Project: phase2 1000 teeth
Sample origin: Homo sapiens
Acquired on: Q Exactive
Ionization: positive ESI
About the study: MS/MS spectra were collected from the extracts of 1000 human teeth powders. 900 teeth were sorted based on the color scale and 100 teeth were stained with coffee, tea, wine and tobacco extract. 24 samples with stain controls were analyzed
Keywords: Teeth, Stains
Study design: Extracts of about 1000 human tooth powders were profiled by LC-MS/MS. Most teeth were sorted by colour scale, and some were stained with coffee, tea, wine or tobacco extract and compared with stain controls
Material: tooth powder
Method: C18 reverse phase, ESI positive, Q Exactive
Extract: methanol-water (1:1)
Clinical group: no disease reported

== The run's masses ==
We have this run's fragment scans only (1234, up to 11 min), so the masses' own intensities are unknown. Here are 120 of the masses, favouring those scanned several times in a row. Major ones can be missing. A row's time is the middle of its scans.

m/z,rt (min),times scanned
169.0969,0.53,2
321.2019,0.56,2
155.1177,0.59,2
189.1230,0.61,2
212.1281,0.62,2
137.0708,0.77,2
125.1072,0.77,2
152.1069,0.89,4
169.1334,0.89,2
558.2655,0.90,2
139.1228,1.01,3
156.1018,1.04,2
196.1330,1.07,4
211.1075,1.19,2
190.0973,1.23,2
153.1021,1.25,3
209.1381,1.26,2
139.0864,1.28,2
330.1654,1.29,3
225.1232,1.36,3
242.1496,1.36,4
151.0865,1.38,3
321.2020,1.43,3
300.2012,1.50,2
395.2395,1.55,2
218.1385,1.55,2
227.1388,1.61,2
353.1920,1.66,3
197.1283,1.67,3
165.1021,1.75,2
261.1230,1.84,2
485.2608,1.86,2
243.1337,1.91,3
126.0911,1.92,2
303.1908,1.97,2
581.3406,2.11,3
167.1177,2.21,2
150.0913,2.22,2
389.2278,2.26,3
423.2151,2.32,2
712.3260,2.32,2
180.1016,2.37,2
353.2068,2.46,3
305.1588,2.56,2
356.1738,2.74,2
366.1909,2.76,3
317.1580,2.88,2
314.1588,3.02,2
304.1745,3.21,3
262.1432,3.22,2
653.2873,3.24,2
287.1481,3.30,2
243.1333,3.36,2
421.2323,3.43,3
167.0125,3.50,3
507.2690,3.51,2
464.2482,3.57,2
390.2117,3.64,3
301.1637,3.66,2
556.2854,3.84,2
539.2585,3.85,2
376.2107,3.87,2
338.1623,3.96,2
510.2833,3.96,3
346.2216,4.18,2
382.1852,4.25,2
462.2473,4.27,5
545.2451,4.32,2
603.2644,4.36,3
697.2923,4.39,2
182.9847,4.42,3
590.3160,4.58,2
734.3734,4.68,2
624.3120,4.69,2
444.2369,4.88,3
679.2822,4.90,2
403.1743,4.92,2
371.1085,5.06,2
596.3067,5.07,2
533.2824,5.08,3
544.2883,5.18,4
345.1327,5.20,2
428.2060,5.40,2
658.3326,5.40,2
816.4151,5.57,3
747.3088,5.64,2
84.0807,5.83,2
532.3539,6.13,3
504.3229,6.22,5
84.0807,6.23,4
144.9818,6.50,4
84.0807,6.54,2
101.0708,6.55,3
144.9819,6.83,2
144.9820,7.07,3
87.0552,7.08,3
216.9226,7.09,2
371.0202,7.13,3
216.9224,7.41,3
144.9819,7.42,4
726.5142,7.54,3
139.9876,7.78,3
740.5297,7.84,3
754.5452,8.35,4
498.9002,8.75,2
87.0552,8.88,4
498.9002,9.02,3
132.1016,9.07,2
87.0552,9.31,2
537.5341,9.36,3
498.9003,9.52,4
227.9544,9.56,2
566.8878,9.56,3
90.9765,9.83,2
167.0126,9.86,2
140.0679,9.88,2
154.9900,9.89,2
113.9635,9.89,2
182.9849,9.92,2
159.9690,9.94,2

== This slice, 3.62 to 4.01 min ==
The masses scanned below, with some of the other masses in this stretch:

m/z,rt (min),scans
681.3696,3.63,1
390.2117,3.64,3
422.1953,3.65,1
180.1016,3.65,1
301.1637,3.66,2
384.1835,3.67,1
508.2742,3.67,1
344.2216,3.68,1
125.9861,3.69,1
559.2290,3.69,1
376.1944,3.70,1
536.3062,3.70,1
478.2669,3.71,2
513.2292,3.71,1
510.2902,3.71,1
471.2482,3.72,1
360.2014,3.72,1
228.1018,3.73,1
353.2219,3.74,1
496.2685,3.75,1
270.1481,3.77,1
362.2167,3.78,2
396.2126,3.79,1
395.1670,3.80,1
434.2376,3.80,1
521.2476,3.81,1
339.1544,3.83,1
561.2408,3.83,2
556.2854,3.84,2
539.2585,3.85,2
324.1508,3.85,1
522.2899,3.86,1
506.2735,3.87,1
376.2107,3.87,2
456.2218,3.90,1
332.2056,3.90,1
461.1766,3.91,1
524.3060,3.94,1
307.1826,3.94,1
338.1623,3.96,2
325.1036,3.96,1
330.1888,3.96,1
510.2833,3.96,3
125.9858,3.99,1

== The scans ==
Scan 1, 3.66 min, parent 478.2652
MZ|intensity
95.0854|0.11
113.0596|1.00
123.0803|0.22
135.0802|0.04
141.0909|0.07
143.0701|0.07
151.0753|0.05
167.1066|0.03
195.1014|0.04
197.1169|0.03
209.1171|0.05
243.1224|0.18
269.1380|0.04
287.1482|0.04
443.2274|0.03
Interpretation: Candidate ion formulas, none certain: C22H40NO10+, score 0.31. Small ions: 95.0854 C7H11+.

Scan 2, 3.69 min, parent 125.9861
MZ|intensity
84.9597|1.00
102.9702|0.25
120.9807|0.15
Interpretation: Likely calcium adduct ion: CaC3H4NO2+. (p = 0.65)

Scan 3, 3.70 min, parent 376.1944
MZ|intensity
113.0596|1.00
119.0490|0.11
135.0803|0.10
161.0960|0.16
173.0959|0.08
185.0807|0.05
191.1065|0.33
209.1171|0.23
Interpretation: Candidate ion formulas, none certain: C17H30NO8+, score 0.44.

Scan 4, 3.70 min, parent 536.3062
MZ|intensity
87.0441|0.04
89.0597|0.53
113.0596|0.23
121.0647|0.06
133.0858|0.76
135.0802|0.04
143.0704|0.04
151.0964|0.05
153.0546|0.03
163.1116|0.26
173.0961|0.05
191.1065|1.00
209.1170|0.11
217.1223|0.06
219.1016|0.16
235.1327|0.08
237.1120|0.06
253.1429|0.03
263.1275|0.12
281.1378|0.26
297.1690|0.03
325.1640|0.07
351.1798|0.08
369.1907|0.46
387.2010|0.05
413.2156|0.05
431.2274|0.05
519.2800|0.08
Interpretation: Small ions: 89.0597 C4H9O2+.

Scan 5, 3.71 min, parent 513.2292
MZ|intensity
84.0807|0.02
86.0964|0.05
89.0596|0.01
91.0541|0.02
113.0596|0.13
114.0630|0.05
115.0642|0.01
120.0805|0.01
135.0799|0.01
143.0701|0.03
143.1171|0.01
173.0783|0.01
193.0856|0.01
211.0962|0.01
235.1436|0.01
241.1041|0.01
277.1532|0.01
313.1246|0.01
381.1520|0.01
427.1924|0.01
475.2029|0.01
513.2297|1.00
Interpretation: Small ions: 120.0805 C8H10N+, 91.0541 C7H7+, 89.0596 C4H9O2+, 86.0964 C5H12N+, 84.0807 C5H10N+.

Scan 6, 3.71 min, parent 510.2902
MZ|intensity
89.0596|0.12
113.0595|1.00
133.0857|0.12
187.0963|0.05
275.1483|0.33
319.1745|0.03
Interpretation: Likely formula C23H40O11 ([M+NH4]+, ion C23H44NO11+). (p = 0.75).
Annotated peaks: 89.0596 = C4H9O2+; 113.0595 = C6H9O2+; 133.0857 = C6H13O3+; 187.0963 = C9H15O4+; 275.1483 = C13H23O6+

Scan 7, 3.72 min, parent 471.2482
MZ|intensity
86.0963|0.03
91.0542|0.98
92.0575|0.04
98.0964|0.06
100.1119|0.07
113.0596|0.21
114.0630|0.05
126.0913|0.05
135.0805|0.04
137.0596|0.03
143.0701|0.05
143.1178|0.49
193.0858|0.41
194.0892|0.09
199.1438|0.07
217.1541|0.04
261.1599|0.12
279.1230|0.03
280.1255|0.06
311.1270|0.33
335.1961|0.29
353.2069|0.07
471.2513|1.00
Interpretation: Candidate ion formulas, none certain: C26H35N2O6+, score 0.40. Small ions: 100.1119 C6H14N+, 98.0964 C6H12N+, 91.0542 C7H7+.

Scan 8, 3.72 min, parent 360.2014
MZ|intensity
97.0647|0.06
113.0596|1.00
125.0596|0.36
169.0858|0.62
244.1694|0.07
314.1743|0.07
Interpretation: Candidate ion formulas, none certain: C17H30NO7+, score 0.76. If C17H30NO7+: fragment formulas: 244.1694 C16H22NO+, 169.0858 C9H13O3+, 125.0596 C7H9O2+, 113.0596 C6H9O2+, 97.0647 C6H9O+.

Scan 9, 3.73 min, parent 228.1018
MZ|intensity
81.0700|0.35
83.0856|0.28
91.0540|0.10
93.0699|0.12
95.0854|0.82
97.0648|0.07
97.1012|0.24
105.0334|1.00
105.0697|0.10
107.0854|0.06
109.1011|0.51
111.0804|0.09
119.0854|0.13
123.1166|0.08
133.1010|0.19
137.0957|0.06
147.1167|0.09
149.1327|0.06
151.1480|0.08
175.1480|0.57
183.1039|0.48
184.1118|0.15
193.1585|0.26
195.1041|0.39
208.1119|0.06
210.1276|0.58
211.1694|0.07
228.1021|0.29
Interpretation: Likely formula C14H13NO2 ([M+H]+, ion C14H14NO2+).

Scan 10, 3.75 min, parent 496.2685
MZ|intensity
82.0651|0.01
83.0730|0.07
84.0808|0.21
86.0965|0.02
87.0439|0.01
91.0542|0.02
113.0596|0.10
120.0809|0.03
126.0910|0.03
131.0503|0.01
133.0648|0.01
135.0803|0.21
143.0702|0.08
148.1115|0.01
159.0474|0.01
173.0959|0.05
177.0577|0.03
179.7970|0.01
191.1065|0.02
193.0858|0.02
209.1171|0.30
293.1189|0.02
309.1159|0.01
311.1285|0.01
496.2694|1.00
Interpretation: Ion formula probably C29H38NO6+. (p = 0.60).
Annotated peaks: 84.0808 = C5H10N+; 86.0965 = C5H12N+; 91.0542 = C7H7+; 113.0596 = C6H9O2+; 120.0809 = C8H10N+; 126.0910 = C7H12NO+; 133.0648 = C9H9O+; 135.0803 = C9H11O+; 143.0702 = C7H11O3+; 173.0959 = C12H13O+; 191.1065 = C12H15O2+; 193.0858 = C11H13O3+; 209.1171 = C12H17O3+; 311.1285 = C19H19O4+ loss of C10H19NO2; 496.2694 = precursor

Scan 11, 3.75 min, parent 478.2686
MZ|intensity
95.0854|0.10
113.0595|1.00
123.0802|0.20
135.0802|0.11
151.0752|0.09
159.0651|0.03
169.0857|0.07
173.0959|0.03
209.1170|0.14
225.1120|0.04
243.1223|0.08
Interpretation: Candidate ion formulas, none certain: C28H36N3O4+, score 0.12. Small ions: 95.0854 C7H11+.

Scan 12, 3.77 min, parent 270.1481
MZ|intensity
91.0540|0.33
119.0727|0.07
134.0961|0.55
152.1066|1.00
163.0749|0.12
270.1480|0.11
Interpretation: Likely formula C17H19NO2 ([M+H]+, ion C17H20NO2+). (p = 0.99).
Candidates for C17H19NO2 [M+H]+, with the chance of each: CCc1ccc(CCOC(=O)Cc2ccccc2)nc1 (in silico) 10%; not listed 90%
Annotated peaks: 91.0540 = C7H7+ loss of C10H13NO2; 134.0961 = C9H12N+ loss of C8H8O2; 152.1066 = C9H14NO+ loss of C8H6O; 163.0749 = C10H11O2+ loss of C7H9N; 270.1480 = precursor

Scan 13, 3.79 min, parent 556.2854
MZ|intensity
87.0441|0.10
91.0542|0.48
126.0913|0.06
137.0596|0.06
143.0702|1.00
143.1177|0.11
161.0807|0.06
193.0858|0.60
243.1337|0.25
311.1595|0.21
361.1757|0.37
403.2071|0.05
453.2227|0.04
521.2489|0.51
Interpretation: Precursor loses H2O + NH3 to 521.2489. Small ions: 91.0542 C7H7+, 87.0441 C4H7O2+.

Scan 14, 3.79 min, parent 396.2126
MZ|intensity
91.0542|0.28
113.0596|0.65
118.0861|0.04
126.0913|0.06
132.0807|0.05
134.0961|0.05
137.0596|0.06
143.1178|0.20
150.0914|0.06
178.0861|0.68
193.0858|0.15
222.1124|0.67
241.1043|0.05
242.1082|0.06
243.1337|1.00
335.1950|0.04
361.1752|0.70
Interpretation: Ion formula probably C19H30N3O6+. (p = 0.72).
Annotated peaks: 91.0542 = C7H7+; 113.0596 = C6H9O2+; 126.0913 = C7H12NO+; 132.0807 = C9H10N+; 134.0961 = C9H12N+; 137.0596 = C8H9O2+; 143.1178 = C7H15N2O+; 150.0914 = C9H12NO+; 178.0861 = C10H12NO2+; 193.0858 = C11H13O3+; 222.1124 = C12H16NO3+ loss of C7H14N2O3; 243.1337 = C11H19N2O4+ loss of C8H11NO2; 361.1752 = C19H25N2O5+ loss of H2O + NH3

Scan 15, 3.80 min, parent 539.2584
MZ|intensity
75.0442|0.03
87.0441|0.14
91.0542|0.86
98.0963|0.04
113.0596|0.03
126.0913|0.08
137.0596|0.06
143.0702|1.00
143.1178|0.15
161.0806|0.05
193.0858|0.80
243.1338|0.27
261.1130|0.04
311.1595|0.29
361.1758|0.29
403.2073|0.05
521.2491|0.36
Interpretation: Candidate ion formulas, none certain: C26H39N2O10+, score 0.41. Precursor loses H2O to 521.2491. Small ions: 91.0542 C7H7+, 87.0441 C4H7O2+.

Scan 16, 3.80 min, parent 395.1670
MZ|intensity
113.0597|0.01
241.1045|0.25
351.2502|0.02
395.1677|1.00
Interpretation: Likely formula C18H28O8 ([M+Na]+, ion C18H28NaO8+). (p = 0.97).
Candidates for C18H28O8 [M+Na]+, with the chance of each: C=C(C)C(=O)OCCOCCOCCOC(=O)C1CCCCC1C(=O)O (in silico) 12%; C=C(C)C(=O)OC(O)(OC(=O)C(=C)C)C(C)(C)C1OCC(C)(CO)CO1 3%; not listed 85%
Annotated peaks: 241.1045 = C10H18NaO5+ loss of C8H10O3; 395.1677 = precursor

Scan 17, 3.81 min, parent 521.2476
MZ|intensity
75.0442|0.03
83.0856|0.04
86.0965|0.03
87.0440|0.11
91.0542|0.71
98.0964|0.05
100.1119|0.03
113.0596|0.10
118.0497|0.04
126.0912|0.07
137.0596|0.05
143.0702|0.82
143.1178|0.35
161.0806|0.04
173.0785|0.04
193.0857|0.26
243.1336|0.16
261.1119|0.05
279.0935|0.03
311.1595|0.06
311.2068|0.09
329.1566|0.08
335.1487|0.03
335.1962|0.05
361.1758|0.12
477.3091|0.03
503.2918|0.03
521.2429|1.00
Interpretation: Small ions: 118.0497 C4H8NO3+, 98.0964 C6H12N+, 91.0542 C7H7+, 87.0440 C4H7O2+.

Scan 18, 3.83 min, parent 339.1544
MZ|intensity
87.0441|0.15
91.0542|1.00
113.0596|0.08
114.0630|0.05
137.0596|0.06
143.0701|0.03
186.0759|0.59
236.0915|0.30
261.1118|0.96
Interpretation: Candidate ion formulas, none certain: C16H23N2O6+, score 0.51. Top candidate: [M+H]+ of C16H22N2O6. If C16H23N2O6+: fragment formulas: 261.1118 C15H17O4+, 236.0915 C12H14NO4+, 186.0759 C8H12NO4+, 137.0596 C8H9O2+, 113.0596 C6H9O2+, 91.0542 C7H7+, 87.0441 C4H7O2+.

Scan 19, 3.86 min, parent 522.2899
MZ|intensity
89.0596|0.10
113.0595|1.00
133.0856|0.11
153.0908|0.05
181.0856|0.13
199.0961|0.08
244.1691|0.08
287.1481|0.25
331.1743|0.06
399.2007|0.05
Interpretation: Likely formula C24H40O11 ([M+NH4]+, ion C24H44NO11+). (p = 0.87). Class: Carboxylic acids and derivatives.
Annotated peaks: 89.0596 = C4H9O2+; 113.0595 = C6H9O2+; 133.0856 = C6H13O3+; 153.0908 = C9H13O2+; 181.0856 = C10H13O3+; 199.0961 = C10H15O4+; 244.1691 = C16H22NO+; 287.1481 = C14H23O6+; 331.1743 = C16H27O7+ loss of C8H17NO4

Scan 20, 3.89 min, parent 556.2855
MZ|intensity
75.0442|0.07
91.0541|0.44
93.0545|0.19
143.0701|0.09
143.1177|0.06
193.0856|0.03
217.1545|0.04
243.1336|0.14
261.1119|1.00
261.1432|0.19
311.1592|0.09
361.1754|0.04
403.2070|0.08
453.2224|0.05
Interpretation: Small ions: 93.0545 C3H9O3+, 91.0541 C7H7+, 75.0442 C3H7O2+.

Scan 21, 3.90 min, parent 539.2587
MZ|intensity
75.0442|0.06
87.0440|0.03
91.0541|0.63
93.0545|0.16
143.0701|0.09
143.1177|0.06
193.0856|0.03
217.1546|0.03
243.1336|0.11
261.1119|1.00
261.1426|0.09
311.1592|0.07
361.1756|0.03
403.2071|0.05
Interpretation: Candidate ion formulas, none certain: C26H39N2O10+, score 0.33. Small ions: 93.0545 C3H9O3+, 91.0541 C7H7+, 75.0442 C3H7O2+.

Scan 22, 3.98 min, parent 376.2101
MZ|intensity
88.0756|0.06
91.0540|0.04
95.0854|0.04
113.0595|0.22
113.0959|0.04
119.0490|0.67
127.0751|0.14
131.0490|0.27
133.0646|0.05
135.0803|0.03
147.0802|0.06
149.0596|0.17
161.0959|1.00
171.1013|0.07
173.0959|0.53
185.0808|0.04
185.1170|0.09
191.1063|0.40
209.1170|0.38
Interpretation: Tentatively Bisphenol A (2,3-dihydroxypropyl) glycidyl ether, CC(C)(c1ccc(OCC(O)CO)cc1)c1ccc(OCC2CO2)cc1 (C21H26O5, [M+NH4]+). (p = 0.65). Class: Benzene and substituted derivatives.
Candidates for C21H26O5 [M+NH4]+, with the chance of each: Bisphenol A (2,3-dihydroxypropyl) glycidyl ether, CC(C)(c1ccc(OCC(O)CO)cc1)c1ccc(OCC2CO2)cc1 65%; not listed 35%
Annotated peaks: 91.0540 = C7H7+; 95.0854 = C7H11+; 113.0595 = C6H9O2+; 119.0490 = C8H7O+; 127.0751 = C7H11O2+; 131.0490 = C9H7O+; 133.0646 = C9H9O+; 147.0802 = C10H11O+; 149.0596 = C9H9O2+; 161.0959 = C11H13O+; 171.1013 = C9H15O3+; 173.0959 = C12H13O+; 185.1170 = C10H17O3+ loss of C11H13NO2; 191.1063 = C12H15O2+ loss of C9H15NO3; 209.1170 = C12H17O3+ loss of C9H13NO2

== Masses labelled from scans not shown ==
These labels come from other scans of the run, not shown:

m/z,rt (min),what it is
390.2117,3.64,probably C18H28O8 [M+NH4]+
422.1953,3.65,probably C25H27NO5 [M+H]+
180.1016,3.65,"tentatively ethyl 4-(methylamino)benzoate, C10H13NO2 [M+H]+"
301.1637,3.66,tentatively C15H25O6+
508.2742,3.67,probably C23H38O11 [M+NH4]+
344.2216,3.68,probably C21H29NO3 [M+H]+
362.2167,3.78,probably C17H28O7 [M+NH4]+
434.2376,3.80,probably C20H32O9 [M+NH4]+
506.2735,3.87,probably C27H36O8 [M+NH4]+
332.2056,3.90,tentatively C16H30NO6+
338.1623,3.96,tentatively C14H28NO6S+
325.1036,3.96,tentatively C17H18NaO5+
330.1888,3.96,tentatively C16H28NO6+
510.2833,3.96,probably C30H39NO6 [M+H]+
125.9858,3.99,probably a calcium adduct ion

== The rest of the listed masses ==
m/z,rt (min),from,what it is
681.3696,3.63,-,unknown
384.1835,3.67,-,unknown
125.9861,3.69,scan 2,probably a calcium adduct ion
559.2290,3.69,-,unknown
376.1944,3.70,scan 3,unknown
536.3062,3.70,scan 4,unknown
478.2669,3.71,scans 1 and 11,unknown
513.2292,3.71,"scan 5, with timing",probably [M+Na]+ of the molecule that gives 508.2742 (C23H38O11)
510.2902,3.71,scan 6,probably C23H40O11 [M+NH4]+
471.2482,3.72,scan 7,unknown
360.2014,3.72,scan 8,unknown
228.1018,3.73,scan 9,probably C14H13NO2 [M+H]+
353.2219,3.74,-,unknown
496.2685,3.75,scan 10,tentatively C29H38NO6+
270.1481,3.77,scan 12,probably C17H19NO2 [M+H]+
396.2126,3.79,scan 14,tentatively C19H30N3O6+
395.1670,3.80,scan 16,probably C18H28O8 [M+Na]+
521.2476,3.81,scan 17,unknown
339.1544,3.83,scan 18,unknown
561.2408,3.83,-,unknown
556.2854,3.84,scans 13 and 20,unknown
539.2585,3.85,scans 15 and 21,unknown
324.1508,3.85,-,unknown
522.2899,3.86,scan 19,probably C24H40O11 [M+NH4]+
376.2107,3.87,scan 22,"tentatively Bisphenol A (2,3-dihydroxypropyl) glycidyl ether, C21H26O5 [M+NH4]+, usually a lab contaminant"
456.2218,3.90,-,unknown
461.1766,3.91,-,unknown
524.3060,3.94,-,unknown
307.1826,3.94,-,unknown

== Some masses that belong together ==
- At 3.67 min, 2 masses probably come from one molecule, C23H38O11: 508.2742 [M+NH4]+ and 513.2292 [M+Na]+.